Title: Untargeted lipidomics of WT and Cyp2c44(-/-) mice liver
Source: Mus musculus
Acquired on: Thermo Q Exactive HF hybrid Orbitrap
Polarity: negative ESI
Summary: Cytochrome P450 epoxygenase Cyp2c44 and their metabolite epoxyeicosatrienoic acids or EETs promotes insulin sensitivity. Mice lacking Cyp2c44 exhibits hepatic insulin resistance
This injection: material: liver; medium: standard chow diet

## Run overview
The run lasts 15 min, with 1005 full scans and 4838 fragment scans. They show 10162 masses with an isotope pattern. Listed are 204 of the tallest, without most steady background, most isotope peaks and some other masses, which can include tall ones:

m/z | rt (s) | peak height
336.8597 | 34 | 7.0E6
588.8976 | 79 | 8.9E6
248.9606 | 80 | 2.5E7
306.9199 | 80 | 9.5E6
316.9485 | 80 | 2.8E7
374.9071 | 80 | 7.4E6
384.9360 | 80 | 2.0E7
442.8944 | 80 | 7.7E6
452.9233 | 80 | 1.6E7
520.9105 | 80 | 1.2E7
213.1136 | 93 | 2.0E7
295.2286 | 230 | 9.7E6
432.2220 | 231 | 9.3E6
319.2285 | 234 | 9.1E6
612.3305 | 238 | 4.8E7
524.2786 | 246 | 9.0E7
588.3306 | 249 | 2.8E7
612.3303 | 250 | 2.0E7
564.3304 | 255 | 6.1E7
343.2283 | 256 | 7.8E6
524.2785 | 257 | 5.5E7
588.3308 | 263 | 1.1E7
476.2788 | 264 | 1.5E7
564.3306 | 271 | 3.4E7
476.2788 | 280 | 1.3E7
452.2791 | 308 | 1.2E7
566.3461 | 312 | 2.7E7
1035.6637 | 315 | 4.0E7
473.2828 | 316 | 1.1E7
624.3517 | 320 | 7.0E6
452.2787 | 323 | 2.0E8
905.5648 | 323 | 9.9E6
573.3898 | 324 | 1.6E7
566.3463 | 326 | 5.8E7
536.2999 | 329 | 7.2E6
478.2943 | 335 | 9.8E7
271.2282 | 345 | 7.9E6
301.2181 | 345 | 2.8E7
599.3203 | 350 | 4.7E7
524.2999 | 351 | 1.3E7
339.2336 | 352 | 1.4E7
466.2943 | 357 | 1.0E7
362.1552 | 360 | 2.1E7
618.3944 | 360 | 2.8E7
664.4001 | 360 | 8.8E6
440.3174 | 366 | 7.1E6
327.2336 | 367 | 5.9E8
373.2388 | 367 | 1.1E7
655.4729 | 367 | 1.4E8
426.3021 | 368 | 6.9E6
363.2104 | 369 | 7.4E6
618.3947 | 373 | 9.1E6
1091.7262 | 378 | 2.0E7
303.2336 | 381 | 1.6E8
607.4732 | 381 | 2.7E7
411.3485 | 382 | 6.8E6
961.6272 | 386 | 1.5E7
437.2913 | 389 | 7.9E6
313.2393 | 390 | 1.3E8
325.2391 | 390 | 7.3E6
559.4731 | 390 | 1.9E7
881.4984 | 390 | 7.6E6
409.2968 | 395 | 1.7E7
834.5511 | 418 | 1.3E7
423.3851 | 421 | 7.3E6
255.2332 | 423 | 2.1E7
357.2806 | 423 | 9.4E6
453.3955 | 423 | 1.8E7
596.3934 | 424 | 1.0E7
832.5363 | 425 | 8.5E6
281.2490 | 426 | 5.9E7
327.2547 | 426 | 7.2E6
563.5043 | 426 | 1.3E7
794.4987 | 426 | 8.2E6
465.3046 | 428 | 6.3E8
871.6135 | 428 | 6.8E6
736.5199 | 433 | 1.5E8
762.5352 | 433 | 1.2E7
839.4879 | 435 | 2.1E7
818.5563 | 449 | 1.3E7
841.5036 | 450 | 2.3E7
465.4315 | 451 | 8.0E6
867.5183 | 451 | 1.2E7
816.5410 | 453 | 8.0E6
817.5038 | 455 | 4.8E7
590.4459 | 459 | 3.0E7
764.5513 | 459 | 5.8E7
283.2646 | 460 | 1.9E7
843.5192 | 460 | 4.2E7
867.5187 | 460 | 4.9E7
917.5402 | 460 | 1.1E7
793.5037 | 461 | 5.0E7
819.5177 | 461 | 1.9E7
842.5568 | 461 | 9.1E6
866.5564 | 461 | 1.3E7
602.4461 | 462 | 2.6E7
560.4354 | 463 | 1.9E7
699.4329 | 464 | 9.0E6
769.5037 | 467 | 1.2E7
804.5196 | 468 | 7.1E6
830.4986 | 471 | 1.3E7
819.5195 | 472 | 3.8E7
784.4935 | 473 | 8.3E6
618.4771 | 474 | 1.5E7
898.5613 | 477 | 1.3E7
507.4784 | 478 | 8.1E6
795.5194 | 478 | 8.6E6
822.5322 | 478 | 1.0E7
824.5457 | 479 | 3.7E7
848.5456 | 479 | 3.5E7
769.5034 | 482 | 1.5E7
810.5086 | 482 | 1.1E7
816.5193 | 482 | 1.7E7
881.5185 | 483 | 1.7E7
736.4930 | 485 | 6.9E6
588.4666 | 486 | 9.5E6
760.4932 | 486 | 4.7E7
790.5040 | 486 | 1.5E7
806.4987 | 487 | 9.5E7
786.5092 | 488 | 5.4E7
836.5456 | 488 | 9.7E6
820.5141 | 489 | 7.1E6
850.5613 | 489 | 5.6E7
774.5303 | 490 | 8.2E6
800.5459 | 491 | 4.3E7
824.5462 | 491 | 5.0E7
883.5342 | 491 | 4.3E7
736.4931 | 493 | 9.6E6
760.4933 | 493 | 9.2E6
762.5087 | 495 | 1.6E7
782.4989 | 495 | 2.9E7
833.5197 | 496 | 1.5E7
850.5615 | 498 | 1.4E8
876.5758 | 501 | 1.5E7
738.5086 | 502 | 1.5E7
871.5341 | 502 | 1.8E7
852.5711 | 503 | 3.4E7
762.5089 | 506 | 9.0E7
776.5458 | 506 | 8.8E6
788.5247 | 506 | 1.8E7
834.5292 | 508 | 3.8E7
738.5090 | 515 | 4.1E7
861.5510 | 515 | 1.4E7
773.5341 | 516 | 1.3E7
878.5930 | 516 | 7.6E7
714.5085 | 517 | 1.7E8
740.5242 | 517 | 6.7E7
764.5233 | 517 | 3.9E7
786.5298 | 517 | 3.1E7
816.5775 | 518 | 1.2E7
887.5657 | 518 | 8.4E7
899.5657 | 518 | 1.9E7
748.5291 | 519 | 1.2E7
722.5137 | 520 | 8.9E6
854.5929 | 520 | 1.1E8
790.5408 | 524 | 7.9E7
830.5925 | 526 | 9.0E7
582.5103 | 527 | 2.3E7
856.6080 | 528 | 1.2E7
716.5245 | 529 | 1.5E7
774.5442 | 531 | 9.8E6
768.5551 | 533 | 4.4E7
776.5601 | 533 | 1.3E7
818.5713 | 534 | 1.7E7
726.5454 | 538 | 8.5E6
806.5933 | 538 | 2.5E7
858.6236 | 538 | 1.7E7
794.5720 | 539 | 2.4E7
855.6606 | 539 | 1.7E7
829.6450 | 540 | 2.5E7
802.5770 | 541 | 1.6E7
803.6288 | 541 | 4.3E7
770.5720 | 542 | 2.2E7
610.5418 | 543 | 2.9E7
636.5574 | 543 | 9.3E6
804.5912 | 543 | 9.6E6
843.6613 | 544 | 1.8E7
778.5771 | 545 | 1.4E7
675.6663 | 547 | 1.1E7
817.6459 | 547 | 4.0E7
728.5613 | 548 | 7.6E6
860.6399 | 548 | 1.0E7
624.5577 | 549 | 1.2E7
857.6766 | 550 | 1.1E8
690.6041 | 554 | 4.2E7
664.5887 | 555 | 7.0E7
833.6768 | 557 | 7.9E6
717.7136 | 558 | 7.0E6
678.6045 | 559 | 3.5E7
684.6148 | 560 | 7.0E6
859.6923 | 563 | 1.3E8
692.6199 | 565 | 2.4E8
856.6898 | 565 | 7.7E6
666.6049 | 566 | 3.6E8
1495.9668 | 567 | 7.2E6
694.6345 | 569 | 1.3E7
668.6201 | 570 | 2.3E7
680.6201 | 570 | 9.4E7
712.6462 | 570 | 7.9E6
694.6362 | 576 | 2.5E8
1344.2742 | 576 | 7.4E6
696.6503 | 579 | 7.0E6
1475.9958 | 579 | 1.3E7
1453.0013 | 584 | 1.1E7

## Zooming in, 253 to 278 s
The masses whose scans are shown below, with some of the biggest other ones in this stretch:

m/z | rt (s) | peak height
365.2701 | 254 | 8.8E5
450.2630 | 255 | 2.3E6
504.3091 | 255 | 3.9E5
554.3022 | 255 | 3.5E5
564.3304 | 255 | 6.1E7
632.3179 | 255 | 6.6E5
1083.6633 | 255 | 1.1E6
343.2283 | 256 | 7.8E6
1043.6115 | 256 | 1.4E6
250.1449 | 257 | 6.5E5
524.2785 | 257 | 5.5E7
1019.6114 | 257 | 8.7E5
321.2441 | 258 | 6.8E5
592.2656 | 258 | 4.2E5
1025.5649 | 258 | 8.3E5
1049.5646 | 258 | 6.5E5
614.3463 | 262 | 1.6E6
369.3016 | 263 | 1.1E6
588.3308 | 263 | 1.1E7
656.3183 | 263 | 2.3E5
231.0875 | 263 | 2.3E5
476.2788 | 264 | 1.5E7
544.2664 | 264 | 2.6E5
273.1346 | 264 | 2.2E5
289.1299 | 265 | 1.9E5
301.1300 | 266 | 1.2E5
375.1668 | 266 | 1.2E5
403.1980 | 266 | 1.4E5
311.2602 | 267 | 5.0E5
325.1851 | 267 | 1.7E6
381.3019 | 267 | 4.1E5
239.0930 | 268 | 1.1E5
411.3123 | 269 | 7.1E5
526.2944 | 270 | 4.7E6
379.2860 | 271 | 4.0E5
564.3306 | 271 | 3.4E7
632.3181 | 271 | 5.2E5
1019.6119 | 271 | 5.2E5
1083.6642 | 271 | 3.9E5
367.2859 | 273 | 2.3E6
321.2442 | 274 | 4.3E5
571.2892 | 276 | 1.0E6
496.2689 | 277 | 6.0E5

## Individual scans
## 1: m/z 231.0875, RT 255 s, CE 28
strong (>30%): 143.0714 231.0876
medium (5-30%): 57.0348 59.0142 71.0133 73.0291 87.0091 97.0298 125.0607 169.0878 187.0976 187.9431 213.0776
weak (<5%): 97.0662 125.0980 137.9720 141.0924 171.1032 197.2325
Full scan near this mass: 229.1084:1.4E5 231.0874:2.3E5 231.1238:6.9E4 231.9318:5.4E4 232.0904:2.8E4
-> The ion is C10H15O6-. Confidence 1.00.
Annotated peaks: m/z 57.0348 C3H5O-; m/z 59.0142 C2H3O2-; m/z 71.0133 C3H3O2-; m/z 73.0291 C3H5O2-; m/z 87.0091 C3H3O3-; m/z 97.0298 C5H5O2-; m/z 97.0662 C6H9O-; m/z 125.0607 C7H9O2-; m/z 125.0980 C8H13O-; m/z 141.0924 C8H13O2- loss of C2H2O4; m/z 143.0714 C7H11O3- loss of C3H4O3; m/z 169.0878 C9H13O3- loss of CH2O3; m/z 187.0976 C9H15O4- loss of CO2; m/z 213.0776 C10H13O5- loss of H2O; m/z 231.0876 precursor

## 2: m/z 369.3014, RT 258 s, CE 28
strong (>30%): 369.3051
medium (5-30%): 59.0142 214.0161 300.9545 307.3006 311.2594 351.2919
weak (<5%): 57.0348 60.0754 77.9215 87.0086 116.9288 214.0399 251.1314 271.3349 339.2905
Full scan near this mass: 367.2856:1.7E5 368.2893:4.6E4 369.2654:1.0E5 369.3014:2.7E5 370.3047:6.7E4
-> Losses from the precursor: H2O to 351.2919. Ranked ion formulas (unconfirmed): C22H41O4-, score 0.94. Assuming C22H41O4-: fragment formulas: 351.2919 C22H39O3-, 339.2905 C21H39O3-, 311.2594 C19H35O3-, 307.3006 C21H39O-, 87.0086 C3H3O3-, 59.0142 C2H3O2-, 57.0348 C3H5O-.

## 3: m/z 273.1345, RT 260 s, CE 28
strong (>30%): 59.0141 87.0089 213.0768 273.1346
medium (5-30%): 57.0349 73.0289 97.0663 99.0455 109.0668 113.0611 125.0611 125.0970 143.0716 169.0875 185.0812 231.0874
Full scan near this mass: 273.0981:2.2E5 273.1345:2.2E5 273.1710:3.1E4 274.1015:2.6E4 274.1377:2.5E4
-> The ion is C13H21O6-. Confidence 1.00.
Annotated peaks: m/z 57.0349 C3H5O-; m/z 59.0141 C2H3O2-; m/z 73.0289 C3H5O2-; m/z 87.0089 C3H3O3-; m/z 97.0663 C6H9O-; m/z 99.0455 C5H7O2-; m/z 109.0668 C7H9O-; m/z 113.0611 C6H9O2-; m/z 125.0611 C7H9O2-; m/z 125.0970 C8H13O-; m/z 143.0716 C7H11O3-; m/z 169.0875 C9H13O3-; m/z 213.0768 C10H13O5- loss of C3H8O; m/z 231.0874 C10H15O6- loss of C3H6; m/z 273.1346 precursor

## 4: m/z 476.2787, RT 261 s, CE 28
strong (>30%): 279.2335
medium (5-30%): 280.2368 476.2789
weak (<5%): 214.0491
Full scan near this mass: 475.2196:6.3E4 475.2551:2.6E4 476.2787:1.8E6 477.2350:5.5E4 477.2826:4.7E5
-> lysophosphatidylethanolamine; LPE 18:2; C23H44NO7P; [M-H]-. The chain is known only by its carbons and double bonds.
Annotated peaks: m/z 279.2335 C18H31O2-; m/z 476.2789 precursor

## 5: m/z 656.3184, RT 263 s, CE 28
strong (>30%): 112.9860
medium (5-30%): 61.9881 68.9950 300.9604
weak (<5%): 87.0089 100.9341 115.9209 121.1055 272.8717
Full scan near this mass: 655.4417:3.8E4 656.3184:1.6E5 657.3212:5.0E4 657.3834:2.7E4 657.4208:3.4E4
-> Tentative composition C30H52NNaO11P-. Another ion of the same compound would help confirm this. Confidence 0.62.
Annotated peaks: m/z 68.9950 CH2NaO2-; m/z 112.9860 C2H2NaO4-

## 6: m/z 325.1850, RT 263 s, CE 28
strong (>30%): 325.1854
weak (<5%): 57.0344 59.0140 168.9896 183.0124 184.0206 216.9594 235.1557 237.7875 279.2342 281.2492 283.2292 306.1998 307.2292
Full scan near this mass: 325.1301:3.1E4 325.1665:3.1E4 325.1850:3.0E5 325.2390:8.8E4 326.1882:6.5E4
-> Tentative composition C18H29O3S-. This scan alone may not settle the call.

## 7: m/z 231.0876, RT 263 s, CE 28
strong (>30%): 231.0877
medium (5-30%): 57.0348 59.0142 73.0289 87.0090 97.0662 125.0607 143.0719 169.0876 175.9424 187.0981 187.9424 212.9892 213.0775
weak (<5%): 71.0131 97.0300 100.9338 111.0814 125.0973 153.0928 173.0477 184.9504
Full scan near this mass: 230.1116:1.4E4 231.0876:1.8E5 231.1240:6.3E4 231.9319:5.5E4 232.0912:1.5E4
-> The ion is C10H15O6-. Confidence 1.00.
Annotated peaks: m/z 57.0348 C3H5O-; m/z 59.0142 C2H3O2-; m/z 71.0131 C3H3O2-; m/z 73.0289 C3H5O2-; m/z 87.0090 C3H3O3-; m/z 97.0300 C5H5O2-; m/z 97.0662 C6H9O-; m/z 111.0814 C7H11O-; m/z 125.0607 C7H9O2-; m/z 125.0973 C8H13O-; m/z 143.0719 C7H11O3- loss of C3H4O3; m/z 153.0928 C9H13O2- loss of CH2O4; m/z 169.0876 C9H13O3- loss of CH2O3; m/z 187.0981 C9H15O4- loss of CO2; m/z 213.0775 C10H13O5- loss of H2O; m/z 231.0877 precursor

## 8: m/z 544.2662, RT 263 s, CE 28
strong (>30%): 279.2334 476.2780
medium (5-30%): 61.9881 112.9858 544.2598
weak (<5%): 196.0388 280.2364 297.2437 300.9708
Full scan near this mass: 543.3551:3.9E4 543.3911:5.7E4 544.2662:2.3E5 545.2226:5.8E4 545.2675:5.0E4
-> Appears at about the same time as scan 4, and the two masses fit one molecule, C23H44NO7P, as [M-H]- there and [M-H+HCOONa]- here. A weak lead: LPE 18:2, C23H44NO7P, [M-H+HCOONa]-. Another ion of the same compound would help confirm this. Confidence 0.69.
Annotated peaks: m/z 112.9858 C2H2NaO4-; m/z 279.2334 C18H31O2-

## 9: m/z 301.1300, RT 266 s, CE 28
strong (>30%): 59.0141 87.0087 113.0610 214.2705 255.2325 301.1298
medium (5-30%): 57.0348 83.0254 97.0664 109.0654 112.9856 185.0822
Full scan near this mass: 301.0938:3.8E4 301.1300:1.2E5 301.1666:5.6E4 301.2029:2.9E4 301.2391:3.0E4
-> By mass alone: 113.0610 C6H9O2-, 97.0664 C6H9O-, 87.0087 C3H3O3-, 83.0254 C3H3N2O-, 59.0141 C2H3O2-, 57.0348 C3H5O-. The spectrum may be mixed.

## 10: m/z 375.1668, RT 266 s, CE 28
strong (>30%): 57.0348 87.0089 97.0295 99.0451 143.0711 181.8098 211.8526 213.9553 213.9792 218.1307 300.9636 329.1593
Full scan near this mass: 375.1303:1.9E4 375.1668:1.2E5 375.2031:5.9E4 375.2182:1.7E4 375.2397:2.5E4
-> Tentative composition C17H27O9-. The spectrum may be mixed.

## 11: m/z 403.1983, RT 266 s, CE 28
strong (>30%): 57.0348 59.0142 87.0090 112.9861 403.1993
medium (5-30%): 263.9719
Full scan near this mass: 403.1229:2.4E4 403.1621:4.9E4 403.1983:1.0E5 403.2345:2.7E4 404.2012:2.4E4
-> By mass alone: 87.0090 C3H3O3-, 59.0142 C2H3O2-, 57.0348 C3H5O-. The spectrum may be mixed.

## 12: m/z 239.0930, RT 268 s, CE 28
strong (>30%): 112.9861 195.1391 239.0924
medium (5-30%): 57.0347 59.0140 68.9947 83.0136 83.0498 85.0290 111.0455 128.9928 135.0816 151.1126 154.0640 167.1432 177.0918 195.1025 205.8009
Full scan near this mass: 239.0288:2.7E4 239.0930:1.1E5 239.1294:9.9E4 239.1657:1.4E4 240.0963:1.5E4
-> Likely formula C12H16O5 ([M-H]-, ion C12H15O5-). Confidence 0.82. The spectrum may be mixed.
Annotated peaks: m/z 57.0347 C3H5O-; m/z 59.0140 C2H3O2-; m/z 83.0136 C4H3O2-; m/z 83.0498 C5H7O-; m/z 85.0290 C4H5O2-; m/z 111.0455 C6H7O2-; m/z 135.0816 C9H11O-; m/z 151.1126 C10H15O- loss of C2O4; m/z 154.0640 C8H10O3-•; m/z 177.0918 C11H13O2- loss of CH2O3; m/z 195.1025 C11H15O3- loss of CO2; m/z 239.0924 precursor
Possible structures for C12H16O5 [M-H]- (probability): CMPF, CCCc1oc(CCC(=O)O)c(C(=O)O)c1C, p=35%; 3,4-dimethyl-5-carboxyethyl-2-furanpropanoic acid, Cc1c(CCC(=O)O)oc(CCC(=O)O)c1C, p=4%; other, p=61%

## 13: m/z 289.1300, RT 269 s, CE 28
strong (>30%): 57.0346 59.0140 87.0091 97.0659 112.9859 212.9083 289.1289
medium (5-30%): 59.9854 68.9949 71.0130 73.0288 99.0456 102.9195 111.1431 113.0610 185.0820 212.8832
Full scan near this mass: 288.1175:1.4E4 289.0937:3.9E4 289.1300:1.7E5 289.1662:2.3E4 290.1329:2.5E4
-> Tentative composition C13H21O7-. Confidence 0.73.
Annotated peaks: m/z 57.0346 C3H5O-; m/z 59.0140 C2H3O2-; m/z 71.0130 C3H3O2-; m/z 73.0288 C3H5O2-; m/z 87.0091 C3H3O3-; m/z 97.0659 C6H9O-; m/z 99.0456 C5H7O2-; m/z 113.0610 C6H9O2-; m/z 185.0820 C9H13O4-; m/z 289.1289 precursor

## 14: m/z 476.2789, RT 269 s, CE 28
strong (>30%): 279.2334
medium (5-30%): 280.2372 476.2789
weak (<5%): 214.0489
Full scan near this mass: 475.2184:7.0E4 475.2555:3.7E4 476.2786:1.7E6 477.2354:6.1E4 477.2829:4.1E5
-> lysophosphatidylethanolamine; LPE 18:2; C23H44NO7P; [M-H]-. The chain is known only by its carbons and double bonds.
Annotated peaks: m/z 279.2334 C18H31O2-; m/z 476.2789 precursor

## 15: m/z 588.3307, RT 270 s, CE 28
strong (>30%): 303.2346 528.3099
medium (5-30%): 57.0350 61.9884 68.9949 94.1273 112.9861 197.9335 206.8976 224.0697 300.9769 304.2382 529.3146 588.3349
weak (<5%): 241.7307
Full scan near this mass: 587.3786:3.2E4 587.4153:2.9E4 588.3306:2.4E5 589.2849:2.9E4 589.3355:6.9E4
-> [M+HCOO]- of LPC 20:4, C28H50NO7P (rule-based lipid annotation). The chain is known only by its carbons and double bonds.
Annotated peaks: m/z 57.0350 C3H5O-; m/z 224.0697 C7H15NO5P-; m/z 303.2346 C20H31O2-; m/z 528.3099 C27H47NO7P- loss of C2H4O2; m/z 588.3349 precursor

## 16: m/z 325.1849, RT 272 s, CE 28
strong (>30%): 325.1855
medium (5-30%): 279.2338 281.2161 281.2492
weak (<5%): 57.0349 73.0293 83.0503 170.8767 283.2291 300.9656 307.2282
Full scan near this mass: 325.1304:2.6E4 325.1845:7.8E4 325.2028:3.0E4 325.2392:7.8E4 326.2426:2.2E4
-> By mass alone: 83.0503 C5H7O-, 73.0293 C3H5O2-, 57.0349 C3H5O-. The spectrum may be mixed.

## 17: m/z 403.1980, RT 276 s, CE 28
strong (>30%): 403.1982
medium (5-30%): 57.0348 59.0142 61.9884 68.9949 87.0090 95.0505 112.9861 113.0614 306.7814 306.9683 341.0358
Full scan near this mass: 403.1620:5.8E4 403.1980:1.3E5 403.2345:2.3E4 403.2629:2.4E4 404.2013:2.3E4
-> Tentative composition C19H31O9-. This spectrum alone may not be enough to confirm it.

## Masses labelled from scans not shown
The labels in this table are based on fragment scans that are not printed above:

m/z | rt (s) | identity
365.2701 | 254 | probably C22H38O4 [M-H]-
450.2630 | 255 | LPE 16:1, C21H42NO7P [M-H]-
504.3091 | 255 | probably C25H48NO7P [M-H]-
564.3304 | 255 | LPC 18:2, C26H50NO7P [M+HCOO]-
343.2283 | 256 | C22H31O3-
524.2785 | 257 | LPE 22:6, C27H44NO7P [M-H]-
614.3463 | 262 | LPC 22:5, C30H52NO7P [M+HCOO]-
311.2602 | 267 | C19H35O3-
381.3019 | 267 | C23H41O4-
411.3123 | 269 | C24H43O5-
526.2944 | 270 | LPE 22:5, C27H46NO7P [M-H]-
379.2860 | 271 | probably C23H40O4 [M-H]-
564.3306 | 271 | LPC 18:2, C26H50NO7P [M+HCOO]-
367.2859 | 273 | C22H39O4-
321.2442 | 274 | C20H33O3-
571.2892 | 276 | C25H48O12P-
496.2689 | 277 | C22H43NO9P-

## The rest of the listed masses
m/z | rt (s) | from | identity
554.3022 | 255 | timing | probably [M+Cl]- of the molecule that gives 564.3304 (LPC 18:2)
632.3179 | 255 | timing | probably [M+HCOO+HCOONa]- of the molecule that gives 564.3304 (LPC 18:2)
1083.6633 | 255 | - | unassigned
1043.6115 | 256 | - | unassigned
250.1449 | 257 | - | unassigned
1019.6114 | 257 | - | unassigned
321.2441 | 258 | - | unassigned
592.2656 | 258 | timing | probably [M-H+HCOONa]- of the molecule that gives 524.2785 (LPE 22:6)
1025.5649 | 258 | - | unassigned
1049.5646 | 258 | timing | probably [2M-H]- of the molecule that gives 524.2785 (LPE 22:6)
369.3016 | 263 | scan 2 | unassigned
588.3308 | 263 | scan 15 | LPC 20:4, C28H50NO7P [M+HCOO]-
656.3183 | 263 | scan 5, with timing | probably [M+HCOO+HCOONa]- of the molecule that gives 588.3308 (LPC 20:4)
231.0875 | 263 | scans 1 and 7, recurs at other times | C10H15O6- (perhaps background, or a peak's tail)
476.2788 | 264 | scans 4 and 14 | LPE 18:2, C23H44NO7P [M-H]-
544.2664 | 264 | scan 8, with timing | probably [M-H+HCOONa]- of the molecule that gives 476.2788 (LPE 18:2)
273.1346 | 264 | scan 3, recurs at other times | C13H21O6- (perhaps background, or a peak's tail)
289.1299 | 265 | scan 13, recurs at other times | tentatively C13H21O7- (perhaps background, or a peak's tail)
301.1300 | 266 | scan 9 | unassigned
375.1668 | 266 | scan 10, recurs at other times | tentatively C17H27O9- (the spectrum may be mixed) (perhaps background, or a peak's tail)
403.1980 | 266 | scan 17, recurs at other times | tentatively C19H31O9- (perhaps background, or a peak's tail)
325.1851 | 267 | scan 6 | tentatively C18H29O3S-
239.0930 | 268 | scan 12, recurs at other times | probably C12H16O5 [M-H]- (the spectrum may be mixed) (perhaps background, or a peak's tail)
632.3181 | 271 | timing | probably [M+HCOO+HCOONa]- of the molecule that gives 564.3306 (LPC 18:2)
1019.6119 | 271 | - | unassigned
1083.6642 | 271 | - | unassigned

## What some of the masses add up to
- At 255 s, 3 masses probably come from one molecule, LPC 18:2 (C26H50NO7P): 564.3304 [M+HCOO]-, 554.3022 [M+Cl]- and 632.3179 [M+HCOO+HCOONa]-.
- At 257 s, 3 masses probably come from one molecule, LPE 22:6 (C27H44NO7P): 524.2785 [M-H]-, 592.2656 [M-H+HCOONa]- and 1049.5646 [2M-H]-.
- At 263 s, 2 masses probably come from one molecule, LPC 20:4 (C28H50NO7P): 588.3308 [M+HCOO]- and 656.3183 [M+HCOO+HCOONa]-.
- At 264 s, 2 masses probably come from one molecule, LPE 18:2 (C23H44NO7P): 476.2788 [M-H]- and 544.2664 [M-H+HCOONa]-.
- At 271 s, 2 masses probably come from one molecule, LPC 18:2 (C26H50NO7P): 564.3306 [M+HCOO]- and 632.3181 [M+HCOO+HCOONa]-.